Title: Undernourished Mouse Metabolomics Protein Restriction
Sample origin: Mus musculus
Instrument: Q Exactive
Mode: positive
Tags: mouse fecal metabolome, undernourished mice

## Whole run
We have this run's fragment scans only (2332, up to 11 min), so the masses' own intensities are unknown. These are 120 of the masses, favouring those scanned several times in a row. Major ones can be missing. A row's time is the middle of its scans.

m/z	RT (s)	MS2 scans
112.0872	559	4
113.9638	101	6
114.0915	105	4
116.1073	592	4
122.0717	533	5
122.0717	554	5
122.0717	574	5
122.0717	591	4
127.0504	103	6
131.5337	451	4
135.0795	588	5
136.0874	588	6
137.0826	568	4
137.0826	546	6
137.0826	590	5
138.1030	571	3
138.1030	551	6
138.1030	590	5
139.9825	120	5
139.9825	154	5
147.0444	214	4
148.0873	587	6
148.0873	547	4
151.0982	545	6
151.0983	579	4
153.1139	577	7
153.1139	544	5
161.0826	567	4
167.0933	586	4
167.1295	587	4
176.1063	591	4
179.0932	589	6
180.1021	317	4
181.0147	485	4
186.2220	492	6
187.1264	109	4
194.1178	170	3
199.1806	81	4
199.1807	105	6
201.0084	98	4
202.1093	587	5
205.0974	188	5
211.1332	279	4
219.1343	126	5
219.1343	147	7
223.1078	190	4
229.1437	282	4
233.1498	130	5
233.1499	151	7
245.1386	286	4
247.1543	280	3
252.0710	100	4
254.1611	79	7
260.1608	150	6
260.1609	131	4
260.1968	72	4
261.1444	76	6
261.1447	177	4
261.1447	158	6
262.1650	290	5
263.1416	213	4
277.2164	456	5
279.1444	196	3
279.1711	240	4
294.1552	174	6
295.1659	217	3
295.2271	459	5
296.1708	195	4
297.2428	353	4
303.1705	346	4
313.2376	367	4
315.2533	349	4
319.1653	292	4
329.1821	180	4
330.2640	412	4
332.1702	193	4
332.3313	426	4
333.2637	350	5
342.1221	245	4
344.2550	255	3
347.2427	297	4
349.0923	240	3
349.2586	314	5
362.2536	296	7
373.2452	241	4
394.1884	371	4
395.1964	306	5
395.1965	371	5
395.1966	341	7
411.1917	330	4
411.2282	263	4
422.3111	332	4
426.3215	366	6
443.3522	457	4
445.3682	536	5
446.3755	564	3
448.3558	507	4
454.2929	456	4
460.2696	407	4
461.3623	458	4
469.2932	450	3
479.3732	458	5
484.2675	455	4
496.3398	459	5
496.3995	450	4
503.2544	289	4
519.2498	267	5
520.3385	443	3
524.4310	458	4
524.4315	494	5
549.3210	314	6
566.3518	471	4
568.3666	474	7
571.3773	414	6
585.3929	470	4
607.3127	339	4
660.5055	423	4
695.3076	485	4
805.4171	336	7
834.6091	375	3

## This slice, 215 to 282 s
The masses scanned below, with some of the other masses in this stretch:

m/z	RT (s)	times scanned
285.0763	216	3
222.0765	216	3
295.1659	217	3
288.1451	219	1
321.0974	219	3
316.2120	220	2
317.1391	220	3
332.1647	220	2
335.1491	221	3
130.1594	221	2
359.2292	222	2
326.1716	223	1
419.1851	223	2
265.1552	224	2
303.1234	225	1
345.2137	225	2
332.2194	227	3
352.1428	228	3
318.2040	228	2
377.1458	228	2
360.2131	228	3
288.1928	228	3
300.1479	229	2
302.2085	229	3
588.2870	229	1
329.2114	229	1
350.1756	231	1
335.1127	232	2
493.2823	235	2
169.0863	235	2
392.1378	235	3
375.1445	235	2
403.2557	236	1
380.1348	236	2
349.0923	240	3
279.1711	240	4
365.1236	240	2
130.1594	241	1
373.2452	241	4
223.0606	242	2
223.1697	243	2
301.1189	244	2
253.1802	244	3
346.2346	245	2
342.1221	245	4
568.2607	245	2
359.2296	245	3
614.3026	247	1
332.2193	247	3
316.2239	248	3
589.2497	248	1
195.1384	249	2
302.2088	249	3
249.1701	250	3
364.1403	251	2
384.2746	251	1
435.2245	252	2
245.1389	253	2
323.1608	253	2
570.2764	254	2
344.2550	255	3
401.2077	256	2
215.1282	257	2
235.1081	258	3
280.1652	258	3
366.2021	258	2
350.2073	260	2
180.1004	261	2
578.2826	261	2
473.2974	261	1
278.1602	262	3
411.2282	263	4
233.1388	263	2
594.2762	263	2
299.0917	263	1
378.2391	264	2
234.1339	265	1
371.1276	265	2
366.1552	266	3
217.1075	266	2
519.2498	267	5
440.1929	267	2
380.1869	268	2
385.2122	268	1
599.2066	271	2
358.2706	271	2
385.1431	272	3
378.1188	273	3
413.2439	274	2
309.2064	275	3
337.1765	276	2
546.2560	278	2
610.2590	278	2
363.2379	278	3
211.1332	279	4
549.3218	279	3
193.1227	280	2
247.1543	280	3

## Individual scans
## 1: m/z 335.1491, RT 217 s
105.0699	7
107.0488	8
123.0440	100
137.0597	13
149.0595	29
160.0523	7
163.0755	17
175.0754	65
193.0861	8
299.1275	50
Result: C18H23O6+; most likely C18H22O6 as [M+H]+. No structure assigned.
Assigned peaks: 299.1275 C18H19O4+; 193.0861 C11H13O3+; 175.0754 C11H11O2+; 163.0755 C10H11O2+; 149.0595 C9H9O2+; 137.0597 C8H9O2+; 123.0440 C7H7O2+; 107.0488 C7H7O+; 105.0699 C8H9+

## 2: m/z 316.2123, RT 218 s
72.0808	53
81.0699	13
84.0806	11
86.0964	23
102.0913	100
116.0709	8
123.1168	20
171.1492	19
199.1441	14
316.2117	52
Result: C16H30NO5+; most likely C16H29NO5 as [M+H]+. No structure assigned. Likely class: Fatty Acyls.
Assigned peaks: 316.2117 precursor; 123.1168 C9H15+; 116.0709 C5H10NO2+; 102.0913 C5H12NO+; 86.0964 C5H12N+; 84.0806 C5H10N+; 81.0699 C6H9+; 72.0808 C4H10N+
Structure candidates for C16H29NO5 [M+H]+, most likely first: COC(=O)CCC(=O)OCCN1C(C)(C)CC(O)CC1(C)C, p=10%; CC1(C)CC(OC(=O)CCCC(=O)O)CC(C)(C)N1CCO (in silico), p=4%; COC(=O)CCC(=O)OC1CC(C)(C)N(CCO)C(C)(C)C1 (in silico), p=4%; not listed, p=82%

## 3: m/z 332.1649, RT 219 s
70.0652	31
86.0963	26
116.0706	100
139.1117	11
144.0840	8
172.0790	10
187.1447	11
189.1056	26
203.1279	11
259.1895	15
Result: C14H26N3O4S+; most likely C14H25N3O4S as [M+H]+. No structure assigned. Likely class: Carboxylic acids and derivatives.
Assigned peaks: 203.1279 C10H19O4+; 189.1056 C8H17N2OS+; 187.1447 C9H19N2O2+; 172.0790 C8H14NOS+; 144.0840 C7H14NS+; 139.1117 C9H15O+; 116.0706 C5H10NO2+; 86.0963 C5H12N+; 70.0652 C4H8N+
Structure candidates for C14H25N3O4S [M+H]+, most likely first: Cys-Ile-Pro, CCC(C)C(NC(=O)C(N)CS)C(=O)N1CCCC1C(=O)O, p=27%; not listed, p=73%

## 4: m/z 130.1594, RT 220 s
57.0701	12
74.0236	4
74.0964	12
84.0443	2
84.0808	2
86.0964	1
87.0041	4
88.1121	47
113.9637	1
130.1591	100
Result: Ion formula C8H20N+; adduct and structure open. Likely class: Organonitrogen compounds.
Assigned peaks: 130.1591 precursor; 88.1121 C5H14N+; 74.0964 C4H12N+; 57.0701 C4H9+

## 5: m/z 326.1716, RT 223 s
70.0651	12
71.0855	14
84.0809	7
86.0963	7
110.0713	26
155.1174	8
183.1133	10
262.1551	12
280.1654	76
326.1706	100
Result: Ion C15H24N3O5+; neutral C15H23N3O5, RDBE 6; structure open.
Assigned peaks: 326.1706 precursor; 280.1654 C14H22N3O3+; 262.1551 C14H20N3O2+; 183.1133 C9H15N2O2+; 155.1174 C8H15N2O+; 110.0713 C5H8N3+; 86.0963 C5H12N+; 84.0809 C5H10N+; 71.0855 C5H11+; 70.0651 C4H8N+

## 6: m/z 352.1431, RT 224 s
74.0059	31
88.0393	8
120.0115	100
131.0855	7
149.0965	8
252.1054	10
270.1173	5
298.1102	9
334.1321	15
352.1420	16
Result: C14H26NO7S+; most likely C14H25NO7S as [M+H]+. No structure assigned. Likely class: Carboxylic acids and derivatives.
Assigned peaks: 352.1420 precursor; 334.1321 C14H24NO6S+; 298.1102 C14H20NO4S+; 252.1054 C13H18NO2S+; 149.0965 C10H13O+; 131.0855 C10H11+; 120.0115 C3H6NO2S+; 88.0393 C3H6NO2+; 74.0059 C2H4NS+
Structure candidates for C14H25NO7S [M+H]+, most likely first: NC(CSC(CCCCCCCC(=O)O)C(O)C(=O)O)C(=O)O (in silico), p=8%; NC(CSC(C(=O)O)C(O)CCCCCCCC(=O)O)C(=O)O (in silico), p=3%; not listed, p=89%

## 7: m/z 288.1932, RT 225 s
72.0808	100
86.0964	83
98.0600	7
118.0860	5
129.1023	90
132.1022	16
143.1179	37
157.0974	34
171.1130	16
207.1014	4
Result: C13H26N3O4+; most likely C13H25N3O4 as [M+H]+. No structure assigned. Likely class: Carboxylic acids and derivatives.
Assigned peaks: 171.1130 C8H15N2O2+; 157.0974 C7H13N2O2+; 143.1179 C7H15N2O+; 132.1022 C6H14NO2+; 129.1023 C6H13N2O+; 118.0860 C5H12NO2+; 98.0600 C5H8NO+; 86.0964 C5H12N+; 72.0808 C4H10N+
Structure candidates for C13H25N3O4 [M+H]+, most likely first: Gly-Val-Leu, CC(C)CC(NC(=O)C(NC(=O)CN)C(C)C)C(=O)O, p=32%; Gly-Val-Ile, CCC(C)C(NC(=O)C(NC(=O)CN)C(C)C)C(=O)O, p=7%; not listed, p=61%

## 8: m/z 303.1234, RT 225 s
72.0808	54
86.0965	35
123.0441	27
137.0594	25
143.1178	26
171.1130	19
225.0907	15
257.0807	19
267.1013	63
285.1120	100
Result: Precursor loses H2O to 285.1120, 2 H2O to 267.1013, C2H6O to 257.0807. By mass alone: 171.1130 C8H15N2O2+, 143.1178 C7H15N2O+, 123.0441 C7H7O2+, 86.0965 C5H12N+, 72.0808 C4H10N+. Formula candidates: C10H19N6O3S+ 0.09. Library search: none.

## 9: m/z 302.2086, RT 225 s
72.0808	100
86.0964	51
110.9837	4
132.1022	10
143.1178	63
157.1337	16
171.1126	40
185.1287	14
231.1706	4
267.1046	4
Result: C14H28N3O4+; most likely C14H27N3O4 as [M+H]+. No structure assigned.
Assigned peaks: 185.1287 C9H17N2O2+; 171.1126 C8H15N2O2+; 157.1337 C8H17N2O+; 143.1178 C7H15N2O+; 132.1022 C6H14NO2+; 86.0964 C5H12N+; 72.0808 C4H10N+
Structure candidates for C14H27N3O4 [M+H]+, most likely first: Ala-Val-Ile, CCC(C)C(NC(=O)C(NC(=O)C(C)N)C(C)C)C(=O)O, p=17%; Ala-Val-Leu, CC(C)CC(NC(=O)C(NC(=O)C(C)N)C(C)C)C(=O)O, p=12%; not listed, p=71%

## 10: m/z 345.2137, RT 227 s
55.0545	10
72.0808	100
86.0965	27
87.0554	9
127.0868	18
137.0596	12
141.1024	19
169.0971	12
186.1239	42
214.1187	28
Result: C15H29N4O5+; most likely C15H28N4O5 as [M+H]+. No structure assigned.
Assigned peaks: 214.1187 C9H16N3O3+; 186.1239 C8H16N3O2+; 169.0971 C8H13N2O2+; 141.1024 C7H13N2O+; 137.0596 C8H9O2+; 127.0868 C6H11N2O+; 87.0554 C3H7N2O+; 86.0965 C5H12N+; 72.0808 C4H10N+; 55.0545 C4H7+
Structure candidates for C15H28N4O5 [M+H]+, most likely first: Asn-Val-Ile, CCC(C)C(NC(=O)C(NC(=O)C(N)CC(N)=O)C(C)C)C(=O)O, p=11%; Asn-Val-Leu, CC(C)CC(NC(=O)C(NC(=O)C(N)CC(N)=O)C(C)C)C(=O)O, p=5%; not listed, p=84%

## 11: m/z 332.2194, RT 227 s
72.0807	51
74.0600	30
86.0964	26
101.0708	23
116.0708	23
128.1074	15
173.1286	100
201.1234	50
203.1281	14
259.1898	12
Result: C15H30N3O5+; most likely C15H29N3O5 as [M+H]+. No structure assigned.
Assigned peaks: 259.1898 C14H27O4+; 201.1234 C9H17N2O3+; 173.1286 C8H17N2O2+; 128.1074 C7H14NO+; 116.0708 C5H10NO2+; 101.0708 C4H9N2O+; 86.0964 C5H12N+; 74.0600 C3H8NO+; 72.0807 C4H10N+
Structure candidates for C15H29N3O5 [M+H]+, most likely first: Thr-Val-Ile, CCC(C)C(NC(=O)C(NC(=O)C(N)C(C)O)C(C)C)C(=O)O, p=21%; Thr-Val-Leu, CC(C)CC(NC(=O)C(NC(=O)C(N)C(C)O)C(C)C)C(=O)O, p=17%; not listed, p=62%

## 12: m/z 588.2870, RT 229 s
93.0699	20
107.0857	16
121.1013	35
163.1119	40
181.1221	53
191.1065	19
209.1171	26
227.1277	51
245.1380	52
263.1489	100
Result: Ion formula C24H46NO15+; adduct and structure open.
Assigned peaks: 263.1489 C12H23O6+; 245.1380 C12H21O5+; 227.1277 C12H19O4+; 209.1171 C12H17O3+; 191.1065 C12H15O2+; 181.1221 C11H17O2+; 163.1119 C11H15O+; 121.1013 C9H13+; 107.0857 C8H11+; 93.0699 C7H9+

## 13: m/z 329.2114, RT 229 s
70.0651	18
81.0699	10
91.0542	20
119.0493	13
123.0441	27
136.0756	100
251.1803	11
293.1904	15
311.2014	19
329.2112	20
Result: Precursor loses H2O to 311.2014, 2 H2O to 293.1904. By mass alone: 136.0756 C8H10NO+, 123.0441 C7H7O2+, 91.0542 C7H7+, 81.0699 C6H9+, 70.0651 C4H8N+. No formula scored well. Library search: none.

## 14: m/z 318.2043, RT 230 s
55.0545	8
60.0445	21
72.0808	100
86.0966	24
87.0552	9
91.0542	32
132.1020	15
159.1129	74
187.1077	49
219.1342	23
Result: C14H28N3O5+; most likely C14H27N3O5 as [M+H]+. No structure assigned. Likely class: Carboxylic acids and derivatives.
Assigned peaks: 219.1342 C9H19N2O4+; 187.1077 C8H15N2O3+; 159.1129 C7H15N2O2+; 132.1020 C6H14NO2+; 91.0542 C7H7+; 87.0552 C3H7N2O+; 86.0966 C5H12N+; 72.0808 C4H10N+; 60.0445 C2H6NO+; 55.0545 C4H7+
Structure candidates for C14H27N3O5 [M+H]+, most likely first: Ser-Val-Leu, CC(C)CC(NC(=O)C(NC(=O)C(N)CO)C(C)C)C(=O)O, p=14%; Ser-Val-Ile, CCC(C)C(NC(=O)C(NC(=O)C(N)CO)C(C)C)C(=O)O, p=12%; not listed, p=74%

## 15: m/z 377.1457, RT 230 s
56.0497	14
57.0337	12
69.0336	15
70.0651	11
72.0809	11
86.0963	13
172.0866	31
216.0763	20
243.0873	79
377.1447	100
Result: C17H20N4O6, [M+H]+: Riboflavin or an isomer (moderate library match). OC(Cn1c2nc(=O)nc(O)c-2nc2cc(C)c(C)cc21)C(O)C(O)CO. Belongs to Organoheterocyclic compounds / Pteridines and derivatives.
Assigned peaks: 377.1447 precursor; 243.0873 C12H11N4O2+; 216.0763 C11H10N3O2+; 172.0866 C10H10N3+; 69.0336 C4H5O+; 57.0337 C3H5O+

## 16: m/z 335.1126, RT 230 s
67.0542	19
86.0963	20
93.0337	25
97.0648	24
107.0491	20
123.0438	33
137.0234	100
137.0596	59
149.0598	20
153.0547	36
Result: Level 4: C17H19O7+.
Assigned peaks: 153.0547 C8H9O3+; 149.0598 C9H9O2+; 137.0596 C8H9O2+; 137.0234 C7H5O3+; 123.0438 C7H7O2+; 107.0491 C7H7O+; 97.0648 C6H9O+; 93.0337 C6H5O+; 67.0542 C5H7+

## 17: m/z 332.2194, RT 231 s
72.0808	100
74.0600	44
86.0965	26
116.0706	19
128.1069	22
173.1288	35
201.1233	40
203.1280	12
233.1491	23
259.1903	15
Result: C15H30N3O5+; most likely C15H29N3O5 as [M+H]+. No structure assigned.
Assigned peaks: 259.1903 C14H27O4+; 233.1491 C10H21N2O4+; 201.1233 C9H17N2O3+; 173.1288 C8H17N2O2+; 128.1069 C7H14NO+; 116.0706 C5H10NO2+; 86.0965 C5H12N+; 74.0600 C3H8NO+; 72.0808 C4H10N+
Structure candidates for C15H29N3O5 [M+H]+, most likely first: Thr-Val-Ile, CCC(C)C(NC(=O)C(NC(=O)C(N)C(C)O)C(C)C)C(=O)O, p=21%; Thr-Val-Leu, CC(C)CC(NC(=O)C(NC(=O)C(N)C(C)O)C(C)C)C(=O)O, p=17%; not listed, p=62%

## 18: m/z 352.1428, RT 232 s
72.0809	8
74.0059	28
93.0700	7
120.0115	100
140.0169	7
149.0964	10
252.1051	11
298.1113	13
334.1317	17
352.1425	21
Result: C14H26NO7S+; most likely C14H25NO7S as [M+H]+. No structure assigned. Likely class: Carboxylic acids and derivatives.
Assigned peaks: 352.1425 precursor; 334.1317 C14H24NO6S+; 298.1113 C14H20NO4S+; 252.1051 C13H18NO2S+; 149.0964 C10H13O+; 140.0169 C6H6NOS+; 120.0115 C3H6NO2S+; 93.0700 C7H9+; 74.0059 C2H4NS+; 72.0809 C4H10N+
Structure candidates for C14H25NO7S [M+H]+, most likely first: NC(CSC(CCCCCCCC(=O)O)C(O)C(=O)O)C(=O)O (in silico), p=8%; NC(CSC(C(=O)O)C(O)CCCCCCCC(=O)O)C(=O)O (in silico), p=3%; not listed, p=89%

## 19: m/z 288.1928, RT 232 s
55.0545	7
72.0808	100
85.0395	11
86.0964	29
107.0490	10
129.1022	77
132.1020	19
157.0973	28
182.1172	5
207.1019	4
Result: C13H26N3O4+; most likely C13H25N3O4 as [M+H]+. No structure assigned. Likely class: Carboxylic acids and derivatives.
Assigned peaks: 182.1172 C10H16NO2+; 157.0973 C7H13N2O2+; 132.1020 C6H14NO2+; 129.1022 C6H13N2O+; 107.0490 C7H7O+; 86.0964 C5H12N+; 85.0395 C3H5N2O+; 72.0808 C4H10N+; 55.0545 C4H7+
Structure candidates for C13H25N3O4 [M+H]+, most likely first: Gly-Val-Leu, CC(C)CC(NC(=O)C(NC(=O)CN)C(C)C)C(=O)O, p=32%; Gly-Val-Ile, CCC(C)C(NC(=O)C(NC(=O)CN)C(C)C)C(=O)O, p=7%; not listed, p=61%

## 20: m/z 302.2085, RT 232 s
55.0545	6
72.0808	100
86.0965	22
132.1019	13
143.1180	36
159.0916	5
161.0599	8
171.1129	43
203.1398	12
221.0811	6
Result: C14H28N3O4+; most likely C14H27N3O4 as [M+H]+. No structure assigned.
Assigned peaks: 203.1398 C9H19N2O3+; 171.1129 C8H15N2O2+; 161.0599 C10H9O2+; 159.0916 C10H11N2+; 143.1180 C7H15N2O+; 132.1019 C6H14NO2+; 86.0965 C5H12N+; 72.0808 C4H10N+; 55.0545 C4H7+
Structure candidates for C14H27N3O4 [M+H]+, most likely first: Ala-Val-Ile, CCC(C)C(NC(=O)C(NC(=O)C(C)N)C(C)C)C(=O)O, p=17%; Ala-Val-Leu, CC(C)CC(NC(=O)C(NC(=O)C(C)N)C(C)C)C(=O)O, p=12%; not listed, p=71%

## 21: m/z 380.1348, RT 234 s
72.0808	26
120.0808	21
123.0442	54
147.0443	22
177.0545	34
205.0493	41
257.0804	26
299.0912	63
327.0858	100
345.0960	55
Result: Ion formula C18H22NO8+; adduct and structure open.
Assigned peaks: 345.0960 C18H17O7+; 327.0858 C18H15O6+; 299.0912 C17H15O5+; 257.0804 C15H13O4+; 205.0493 C11H9O4+; 177.0545 C10H9O3+; 147.0443 C9H7O2+; 123.0442 C7H7O2+

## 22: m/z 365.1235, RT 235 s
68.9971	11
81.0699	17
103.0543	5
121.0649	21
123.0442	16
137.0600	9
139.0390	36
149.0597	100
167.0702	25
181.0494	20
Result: Ion formula C18H21O8+; adduct and structure open.
Assigned peaks: 181.0494 C9H9O4+; 167.0702 C9H11O3+; 149.0597 C9H9O2+; 139.0390 C7H7O3+; 137.0600 C8H9O2+; 123.0442 C7H7O2+; 121.0649 C8H9O+; 103.0543 C8H7+; 81.0699 C6H9+; 68.9971 C3HO2+

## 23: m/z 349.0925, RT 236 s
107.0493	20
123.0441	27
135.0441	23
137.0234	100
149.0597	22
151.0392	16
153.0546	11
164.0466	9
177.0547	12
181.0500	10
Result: C17H17O8+; most likely C17H16O8 as [M+H]+. No structure assigned.
Assigned peaks: 181.0500 C9H9O4+; 177.0547 C10H9O3+; 153.0546 C8H9O3+; 151.0392 C8H7O3+; 149.0597 C9H9O2+; 137.0234 C7H5O3+; 135.0441 C8H7O2+; 123.0441 C7H7O2+; 107.0493 C7H7O+
Structure candidates for C17H16O8 [M+H]+, most likely first: COc1cc(C(=O)O)ccc1OC(CO)C(=O)c1ccc(O)c(O)c1 (in silico), p=10%; crassifogenin C, O=C(c1ccc(O)c(O)c1)C(O)CC1(c2ccc(O)c(O)c2)OC1O, p=5%; not listed, p=85%

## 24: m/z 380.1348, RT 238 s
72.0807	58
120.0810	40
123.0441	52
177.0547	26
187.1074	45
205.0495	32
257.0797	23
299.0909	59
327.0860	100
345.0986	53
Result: Ion formula C18H22NO8+; adduct and structure open.
Assigned peaks: 327.0860 C18H15O6+; 299.0909 C17H15O5+; 205.0495 C11H9O4+; 177.0547 C10H9O3+; 123.0441 C7H7O2+

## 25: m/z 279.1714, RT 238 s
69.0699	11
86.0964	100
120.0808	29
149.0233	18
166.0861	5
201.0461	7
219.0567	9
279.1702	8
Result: C15H23N2O3+; most likely C15H22N2O3 as [M+H]+. No structure assigned. Likely class: Carboxylic acids and derivatives.
Assigned peaks: 279.1702 precursor; 166.0861 C9H12NO2+; 149.0233 C8H5O3+; 120.0808 C8H10N+; 86.0964 C5H12N+; 69.0699 C5H9+
Structure candidates for C15H22N2O3 [M+H]+, most likely first: H-Ile-Phe, CCC(C)C(N)C(=O)NC(Cc1ccccc1)C(=O)O, p=17%; H-Leu-Phe-OH, CC(C)CC(N)C(=O)NC(Cc1ccccc1)C(=O)O, p=6%; not listed, p=77%

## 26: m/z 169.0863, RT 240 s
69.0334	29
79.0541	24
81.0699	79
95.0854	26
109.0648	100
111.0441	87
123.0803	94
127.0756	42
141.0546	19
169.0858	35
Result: Ion formula C9H13O3+; adduct and structure open.
Assigned peaks: 169.0858 precursor; 141.0546 C7H9O3+; 127.0756 C7H11O2+; 123.0803 C8H11O+; 111.0441 C6H7O2+; 109.0648 C7H9O+; 95.0854 C7H11+; 81.0699 C6H9+; 79.0541 C6H7+; 69.0334 C4H5O+

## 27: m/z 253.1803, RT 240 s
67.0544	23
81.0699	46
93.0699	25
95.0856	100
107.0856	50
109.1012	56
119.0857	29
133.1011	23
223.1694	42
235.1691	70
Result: C15H25O3+; most likely C15H24O3 as [M+H]+. No structure assigned.
Assigned peaks: 235.1691 C15H23O2+; 223.1694 C14H23O2+; 133.1011 C10H13+; 119.0857 C9H11+; 109.1012 C8H13+; 107.0856 C8H11+; 95.0856 C7H11+; 93.0699 C7H9+; 81.0699 C6H9+; 67.0544 C5H7+

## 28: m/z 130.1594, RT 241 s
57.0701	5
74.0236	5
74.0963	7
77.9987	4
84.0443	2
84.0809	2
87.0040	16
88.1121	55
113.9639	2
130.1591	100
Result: Ion formula C8H20N+; adduct and structure open. Likely class: Organonitrogen compounds.
Assigned peaks: 130.1591 precursor; 88.1121 C5H14N+; 74.0963 C4H12N+; 57.0701 C4H9+

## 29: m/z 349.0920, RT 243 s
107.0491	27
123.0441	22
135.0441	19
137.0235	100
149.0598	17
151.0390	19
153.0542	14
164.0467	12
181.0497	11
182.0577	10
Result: C17H17O8+; most likely C17H16O8 as [M+H]+. No structure assigned.
Assigned peaks: 181.0497 C9H9O4+; 164.0467 C9H8O3+•; 153.0542 C8H9O3+; 151.0390 C8H7O3+; 149.0598 C9H9O2+; 137.0235 C7H5O3+; 135.0441 C8H7O2+; 123.0441 C7H7O2+; 107.0491 C7H7O+
Structure candidates for C17H16O8 [M+H]+, most likely first: COc1cc(C(=O)O)ccc1OC(CO)C(=O)c1ccc(O)c(O)c1 (in silico), p=10%; crassifogenin C, O=C(c1ccc(O)c(O)c1)C(O)CC1(c2ccc(O)c(O)c2)OC1O, p=5%; not listed, p=85%

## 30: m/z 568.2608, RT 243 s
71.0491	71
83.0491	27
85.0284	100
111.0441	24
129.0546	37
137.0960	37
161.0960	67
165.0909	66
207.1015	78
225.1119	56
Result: C24H42NO14+; most likely C24H38O14 as [M+NH4]+. No structure assigned.
Assigned peaks: 225.1119 C12H17O4+; 207.1015 C12H15O3+; 165.0909 C10H13O2+; 161.0960 C11H13O+; 137.0960 C9H13O+; 129.0546 C6H9O3+; 111.0441 C6H7O2+; 85.0284 C4H5O2+; 83.0491 C5H7O+; 71.0491 C4H7O+

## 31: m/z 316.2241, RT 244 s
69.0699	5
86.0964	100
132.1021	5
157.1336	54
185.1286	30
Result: C15H30N3O4+; most likely C15H29N3O4 as [M+H]+. No structure assigned.
Assigned peaks: 185.1286 C9H17N2O2+; 157.1336 C8H17N2O+; 132.1021 C6H14NO2+; 86.0964 C5H12N+; 69.0699 C5H9+
Structure candidates for C15H29N3O4 [M+H]+, most likely first: Ala-Ile-Ile, CCC(C)C(NC(=O)C(NC(=O)C(C)N)C(C)CC)C(=O)O, p=8%; Ala-Ile-Leu, CCC(C)C(NC(=O)C(C)N)C(=O)NC(CC(C)C)C(=O)O, p=6%; Ala-Leu-Ile, CCC(C)C(NC(=O)C(CC(C)C)NC(=O)C(C)N)C(=O)O, p=5%; Ala-Leu-Leu, CC(C)CC(NC(=O)C(CC(C)C)NC(=O)C(C)N)C(=O)O, p=3%; not listed, p=78%

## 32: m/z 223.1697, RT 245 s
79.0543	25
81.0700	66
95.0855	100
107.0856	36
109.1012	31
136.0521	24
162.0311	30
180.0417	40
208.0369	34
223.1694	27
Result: Ion formula C14H23O2+; adduct and structure open.
Assigned peaks: 223.1694 precursor; 109.1012 C8H13+; 107.0856 C8H11+; 95.0855 C7H11+; 81.0700 C6H9+; 79.0543 C6H7+
Structure candidates for C14H22O2 [M+H]+, most likely first: Rishitin, C=C(C)C1CCC2=C(C1)C(C)C(O)C(O)C2, p=25%; CC1(C)CCCC2(C)C(O)C(C=O)=CCC12, p=8%; [1-ethenyl-2-(3-methylbut-2-enyl)cyclopentyl] acetate, C=CC1(OC(C)=O)CCCC1CC=C(C)C, p=5%; not listed, p=62%

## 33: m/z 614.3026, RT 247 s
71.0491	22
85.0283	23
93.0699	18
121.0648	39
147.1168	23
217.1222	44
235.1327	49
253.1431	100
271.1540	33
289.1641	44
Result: C26H48NO15+; most likely C26H44O15 as [M+NH4]+. No structure assigned. Likely class: Fatty Acyls.
Assigned peaks: 289.1641 C14H25O6+; 271.1540 C14H23O5+; 253.1431 C14H21O4+; 235.1327 C14H19O3+; 217.1222 C14H17O2+; 147.1168 C11H15+; 121.0648 C8H9O+; 93.0699 C7H9+; 85.0283 C4H5O2+; 71.0491 C4H7O+

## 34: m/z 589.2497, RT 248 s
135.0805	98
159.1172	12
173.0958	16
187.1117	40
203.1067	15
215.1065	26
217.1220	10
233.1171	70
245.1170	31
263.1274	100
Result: Ion formula C27H41O14+; adduct and structure open. Likely class: Prenol lipids.
Assigned peaks: 263.1274 C15H19O4+; 245.1170 C15H17O3+; 233.1171 C14H17O3+; 217.1220 C14H17O2+; 215.1065 C14H15O2+; 203.1067 C13H15O2+; 187.1117 C13H15O+; 173.0958 C12H13O+; 159.1172 C12H15+; 135.0805 C9H11O+

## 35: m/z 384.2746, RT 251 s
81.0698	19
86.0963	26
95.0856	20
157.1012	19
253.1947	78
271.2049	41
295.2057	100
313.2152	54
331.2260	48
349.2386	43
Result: Ion formula C21H38NO5+; adduct and structure open. Likely class: Steroids and steroid derivatives.
Assigned peaks: 349.2386 C21H33O4+; 331.2260 C21H31O3+; 313.2152 C21H29O2+; 295.2057 C21H27O+; 271.2049 C19H27O+; 253.1947 C19H25+; 157.1012 C12H13+; 95.0856 C7H11+; 81.0698 C6H9+

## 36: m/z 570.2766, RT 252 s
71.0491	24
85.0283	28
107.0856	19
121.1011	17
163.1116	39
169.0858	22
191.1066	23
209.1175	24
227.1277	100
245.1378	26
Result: C24H44NO14+; most likely C24H40O14 as [M+NH4]+. No structure assigned.
Assigned peaks: 245.1378 C12H21O5+; 227.1277 C12H19O4+; 209.1175 C12H17O3+; 191.1066 C12H15O2+; 169.0858 C9H13O3+; 163.1116 C11H15O+; 121.1011 C9H13+; 107.0856 C8H11+; 85.0283 C4H5O2+; 71.0491 C4H7O+

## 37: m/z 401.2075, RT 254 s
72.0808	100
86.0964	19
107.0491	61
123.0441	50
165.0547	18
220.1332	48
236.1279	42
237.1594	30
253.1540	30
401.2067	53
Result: C22H29N2O5+; most likely C22H28N2O5 as [M+H]+. No structure assigned. Likely class: Phenols.
Assigned peaks: 401.2067 precursor; 253.1540 C13H21N2O3+; 237.1594 C13H21N2O2+; 236.1279 C13H18NO3+; 220.1332 C13H18NO2+; 165.0547 C9H9O3+; 123.0441 C7H7O2+; 107.0491 C7H7O+; 86.0964 C5H12N+; 72.0808 C4H10N+
Structure candidates for C22H28N2O5 [M+H]+, most likely first: O=C(CCc1ccc(O)cc1)NCCCCNC(=O)CCc1ccc(O)c(O)c1 (in silico), p=21%; not listed, p=79%

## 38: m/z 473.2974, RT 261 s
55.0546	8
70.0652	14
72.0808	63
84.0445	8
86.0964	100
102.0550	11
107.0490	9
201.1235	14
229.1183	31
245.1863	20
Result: C22H41N4O7+; most likely C22H40N4O7 as [M+H]+. No structure assigned.
Assigned peaks: 245.1863 C12H25N2O3+; 229.1183 C10H17N2O4+; 201.1235 C9H17N2O3+; 107.0490 C7H7O+; 102.0550 C4H8NO2+; 86.0964 C5H12N+; 84.0445 C4H6NO+; 72.0808 C4H10N+; 70.0652 C4H8N+; 55.0546 C4H7+

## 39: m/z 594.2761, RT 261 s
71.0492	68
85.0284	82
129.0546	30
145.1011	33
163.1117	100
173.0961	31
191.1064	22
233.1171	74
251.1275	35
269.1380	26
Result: C26H44NO14+; most likely C26H40O14 as [M+NH4]+. No structure assigned.
Assigned peaks: 269.1380 C14H21O5+; 251.1275 C14H19O4+; 233.1171 C14H17O3+; 191.1064 C12H15O2+; 173.0961 C12H13O+; 163.1117 C11H15O+; 145.1011 C11H13+; 129.0546 C6H9O3+; 85.0284 C4H5O2+; 71.0492 C4H7O+

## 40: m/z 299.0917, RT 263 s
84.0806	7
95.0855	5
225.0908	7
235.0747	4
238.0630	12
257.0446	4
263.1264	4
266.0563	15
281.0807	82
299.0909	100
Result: C17H15O5+; most likely C17H14O5 as [M+H]+. No structure assigned.
Assigned peaks: 299.0909 precursor; 281.0807 C17H13O4+; 266.0563 C16H10O4+•; 257.0446 C14H9O5+; 238.0630 C15H10O3+•; 235.0747 C16H11O2+; 225.0908 C15H13O2+

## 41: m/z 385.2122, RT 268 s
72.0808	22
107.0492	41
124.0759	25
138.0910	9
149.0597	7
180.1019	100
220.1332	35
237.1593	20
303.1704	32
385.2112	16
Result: Ion formula C22H29N2O4+; adduct and structure open.
Assigned peaks: 385.2112 precursor; 303.1704 C17H23N2O3+; 237.1593 C13H21N2O2+; 220.1332 C13H18NO2+; 180.1019 C10H14NO2+; 149.0597 C9H9O2+; 138.0910 C8H12NO+; 124.0759 C7H10NO+; 107.0492 C7H7O+; 72.0808 C4H10N+

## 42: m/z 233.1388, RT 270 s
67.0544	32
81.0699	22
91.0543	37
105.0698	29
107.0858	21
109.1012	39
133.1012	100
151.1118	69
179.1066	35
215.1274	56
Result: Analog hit: Hydroxysebacic acid | O=C(O)CCCCCCC(O)CC(=O)O | [M+H]+ | delta +14.0157 | +CH2. Formula C11H20O5, [M+H]+. The link is tentative.
Assigned peaks: 215.1274 C11H19O4+; 179.1066 C11H15O2+; 151.1118 C10H15O+; 133.1012 C10H13+; 109.1012 C8H13+; 107.0858 C8H11+; 105.0698 C8H9+; 91.0543 C7H7+; 81.0699 C6H9+; 67.0544 C5H7+

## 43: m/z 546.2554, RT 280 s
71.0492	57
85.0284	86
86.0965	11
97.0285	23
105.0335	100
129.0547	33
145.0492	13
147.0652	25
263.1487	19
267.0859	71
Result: C25H40NO12+; most likely C25H36O12 as [M+NH4]+. No structure assigned.
Assigned peaks: 267.0859 C13H15O6+; 263.1487 C12H23O6+; 147.0652 C6H11O4+; 145.0492 C6H9O4+; 129.0547 C6H9O3+; 105.0335 C7H5O+; 97.0285 C5H5O2+; 85.0284 C4H5O2+; 71.0492 C4H7O+

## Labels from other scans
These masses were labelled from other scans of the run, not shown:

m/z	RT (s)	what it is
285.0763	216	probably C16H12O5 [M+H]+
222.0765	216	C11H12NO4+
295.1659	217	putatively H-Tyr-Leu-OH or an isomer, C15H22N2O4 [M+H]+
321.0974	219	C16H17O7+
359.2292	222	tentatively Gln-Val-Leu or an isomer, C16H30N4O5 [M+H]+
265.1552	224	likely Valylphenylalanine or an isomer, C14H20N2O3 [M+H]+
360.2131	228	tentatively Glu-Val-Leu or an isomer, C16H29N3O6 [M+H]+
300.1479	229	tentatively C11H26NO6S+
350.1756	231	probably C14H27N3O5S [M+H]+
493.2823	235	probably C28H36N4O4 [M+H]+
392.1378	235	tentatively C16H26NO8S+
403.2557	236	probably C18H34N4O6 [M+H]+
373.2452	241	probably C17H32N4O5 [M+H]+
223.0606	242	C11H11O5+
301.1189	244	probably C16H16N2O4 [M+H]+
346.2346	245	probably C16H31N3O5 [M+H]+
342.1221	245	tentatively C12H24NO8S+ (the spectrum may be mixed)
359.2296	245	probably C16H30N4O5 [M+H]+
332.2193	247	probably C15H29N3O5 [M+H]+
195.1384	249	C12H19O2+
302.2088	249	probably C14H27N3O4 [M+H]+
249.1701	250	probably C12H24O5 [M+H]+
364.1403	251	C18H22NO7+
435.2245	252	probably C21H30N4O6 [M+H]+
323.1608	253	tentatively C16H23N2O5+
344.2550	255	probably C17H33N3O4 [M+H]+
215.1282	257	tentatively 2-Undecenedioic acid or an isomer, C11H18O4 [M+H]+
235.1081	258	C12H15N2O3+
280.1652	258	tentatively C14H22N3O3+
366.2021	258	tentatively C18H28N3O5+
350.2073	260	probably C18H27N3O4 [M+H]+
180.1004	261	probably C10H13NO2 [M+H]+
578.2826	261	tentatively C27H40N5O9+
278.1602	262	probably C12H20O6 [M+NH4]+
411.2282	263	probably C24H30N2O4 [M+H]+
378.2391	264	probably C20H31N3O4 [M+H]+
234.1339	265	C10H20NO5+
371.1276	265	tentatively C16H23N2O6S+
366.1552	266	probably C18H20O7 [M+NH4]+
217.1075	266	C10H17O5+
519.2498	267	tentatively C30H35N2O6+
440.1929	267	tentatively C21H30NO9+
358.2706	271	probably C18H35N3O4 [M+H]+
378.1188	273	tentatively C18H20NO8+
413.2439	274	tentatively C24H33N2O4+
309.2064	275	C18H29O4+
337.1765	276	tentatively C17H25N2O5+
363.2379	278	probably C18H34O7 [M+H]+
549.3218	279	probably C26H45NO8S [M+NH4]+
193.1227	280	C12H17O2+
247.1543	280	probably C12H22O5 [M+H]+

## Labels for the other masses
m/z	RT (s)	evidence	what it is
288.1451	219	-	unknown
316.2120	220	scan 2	probably C16H29NO5 [M+H]+
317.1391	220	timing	probably [M+H-H2O]+ of the molecule that gives 335.1491 (C18H22O6)
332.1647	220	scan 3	probably C14H25N3O4S [M+H]+
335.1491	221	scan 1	probably C18H22O6 [M+H]+
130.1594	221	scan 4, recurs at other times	C8H20N+ (perhaps background, or a peak's tail)
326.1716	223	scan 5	C15H24N3O5+
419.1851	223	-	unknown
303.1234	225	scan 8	unknown
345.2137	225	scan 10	probably C15H28N4O5 [M+H]+
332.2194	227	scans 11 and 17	probably C15H29N3O5 [M+H]+
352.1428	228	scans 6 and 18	probably C14H25NO7S [M+H]+
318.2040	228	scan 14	probably C14H27N3O5 [M+H]+
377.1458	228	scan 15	tentatively Riboflavin or an isomer, C17H20N4O6 [M+H]+
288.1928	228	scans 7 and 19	probably C13H25N3O4 [M+H]+
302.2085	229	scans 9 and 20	probably C14H27N3O4 [M+H]+
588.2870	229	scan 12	C24H46NO15+
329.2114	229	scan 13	unknown
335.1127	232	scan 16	C17H19O7+
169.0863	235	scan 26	C9H13O3+
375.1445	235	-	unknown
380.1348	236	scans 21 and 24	C18H22NO8+
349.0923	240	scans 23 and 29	probably C17H16O8 [M+H]+
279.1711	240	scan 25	probably C15H22N2O3 [M+H]+
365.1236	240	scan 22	C18H21O8+
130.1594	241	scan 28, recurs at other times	C8H20N+ (perhaps background, or a peak's tail)
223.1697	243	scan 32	C14H23O2+
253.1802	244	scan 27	probably C15H24O3 [M+H]+
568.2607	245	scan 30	probably C24H38O14 [M+NH4]+
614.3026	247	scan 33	probably C26H44O15 [M+NH4]+
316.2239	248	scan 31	probably C15H29N3O4 [M+H]+
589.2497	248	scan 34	C27H41O14+
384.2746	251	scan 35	C21H38NO5+
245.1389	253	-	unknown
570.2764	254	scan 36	probably C24H40O14 [M+NH4]+
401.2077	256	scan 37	probably C22H28N2O5 [M+H]+
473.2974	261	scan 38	probably C22H40N4O7 [M+H]+
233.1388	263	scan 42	probably C11H20O5 [M+H]+
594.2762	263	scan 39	probably C26H40O14 [M+NH4]+
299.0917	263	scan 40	probably C17H14O5 [M+H]+
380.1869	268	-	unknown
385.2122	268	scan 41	C22H29N2O4+
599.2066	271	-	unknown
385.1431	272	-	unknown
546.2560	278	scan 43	probably C25H36O12 [M+NH4]+
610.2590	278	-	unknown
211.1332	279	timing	probably [M+H-2H2O]+ of the molecule that gives 247.1543 (C12H22O5)

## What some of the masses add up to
- At 221 s, 2 masses probably come from one molecule, C18H22O6: 335.1491 [M+H]+ and 317.1391 [M+H-H2O]+.
- At 280 s, 2 masses probably come from one molecule, C12H22O5: 247.1543 [M+H]+ and 211.1332 [M+H-2H2O]+.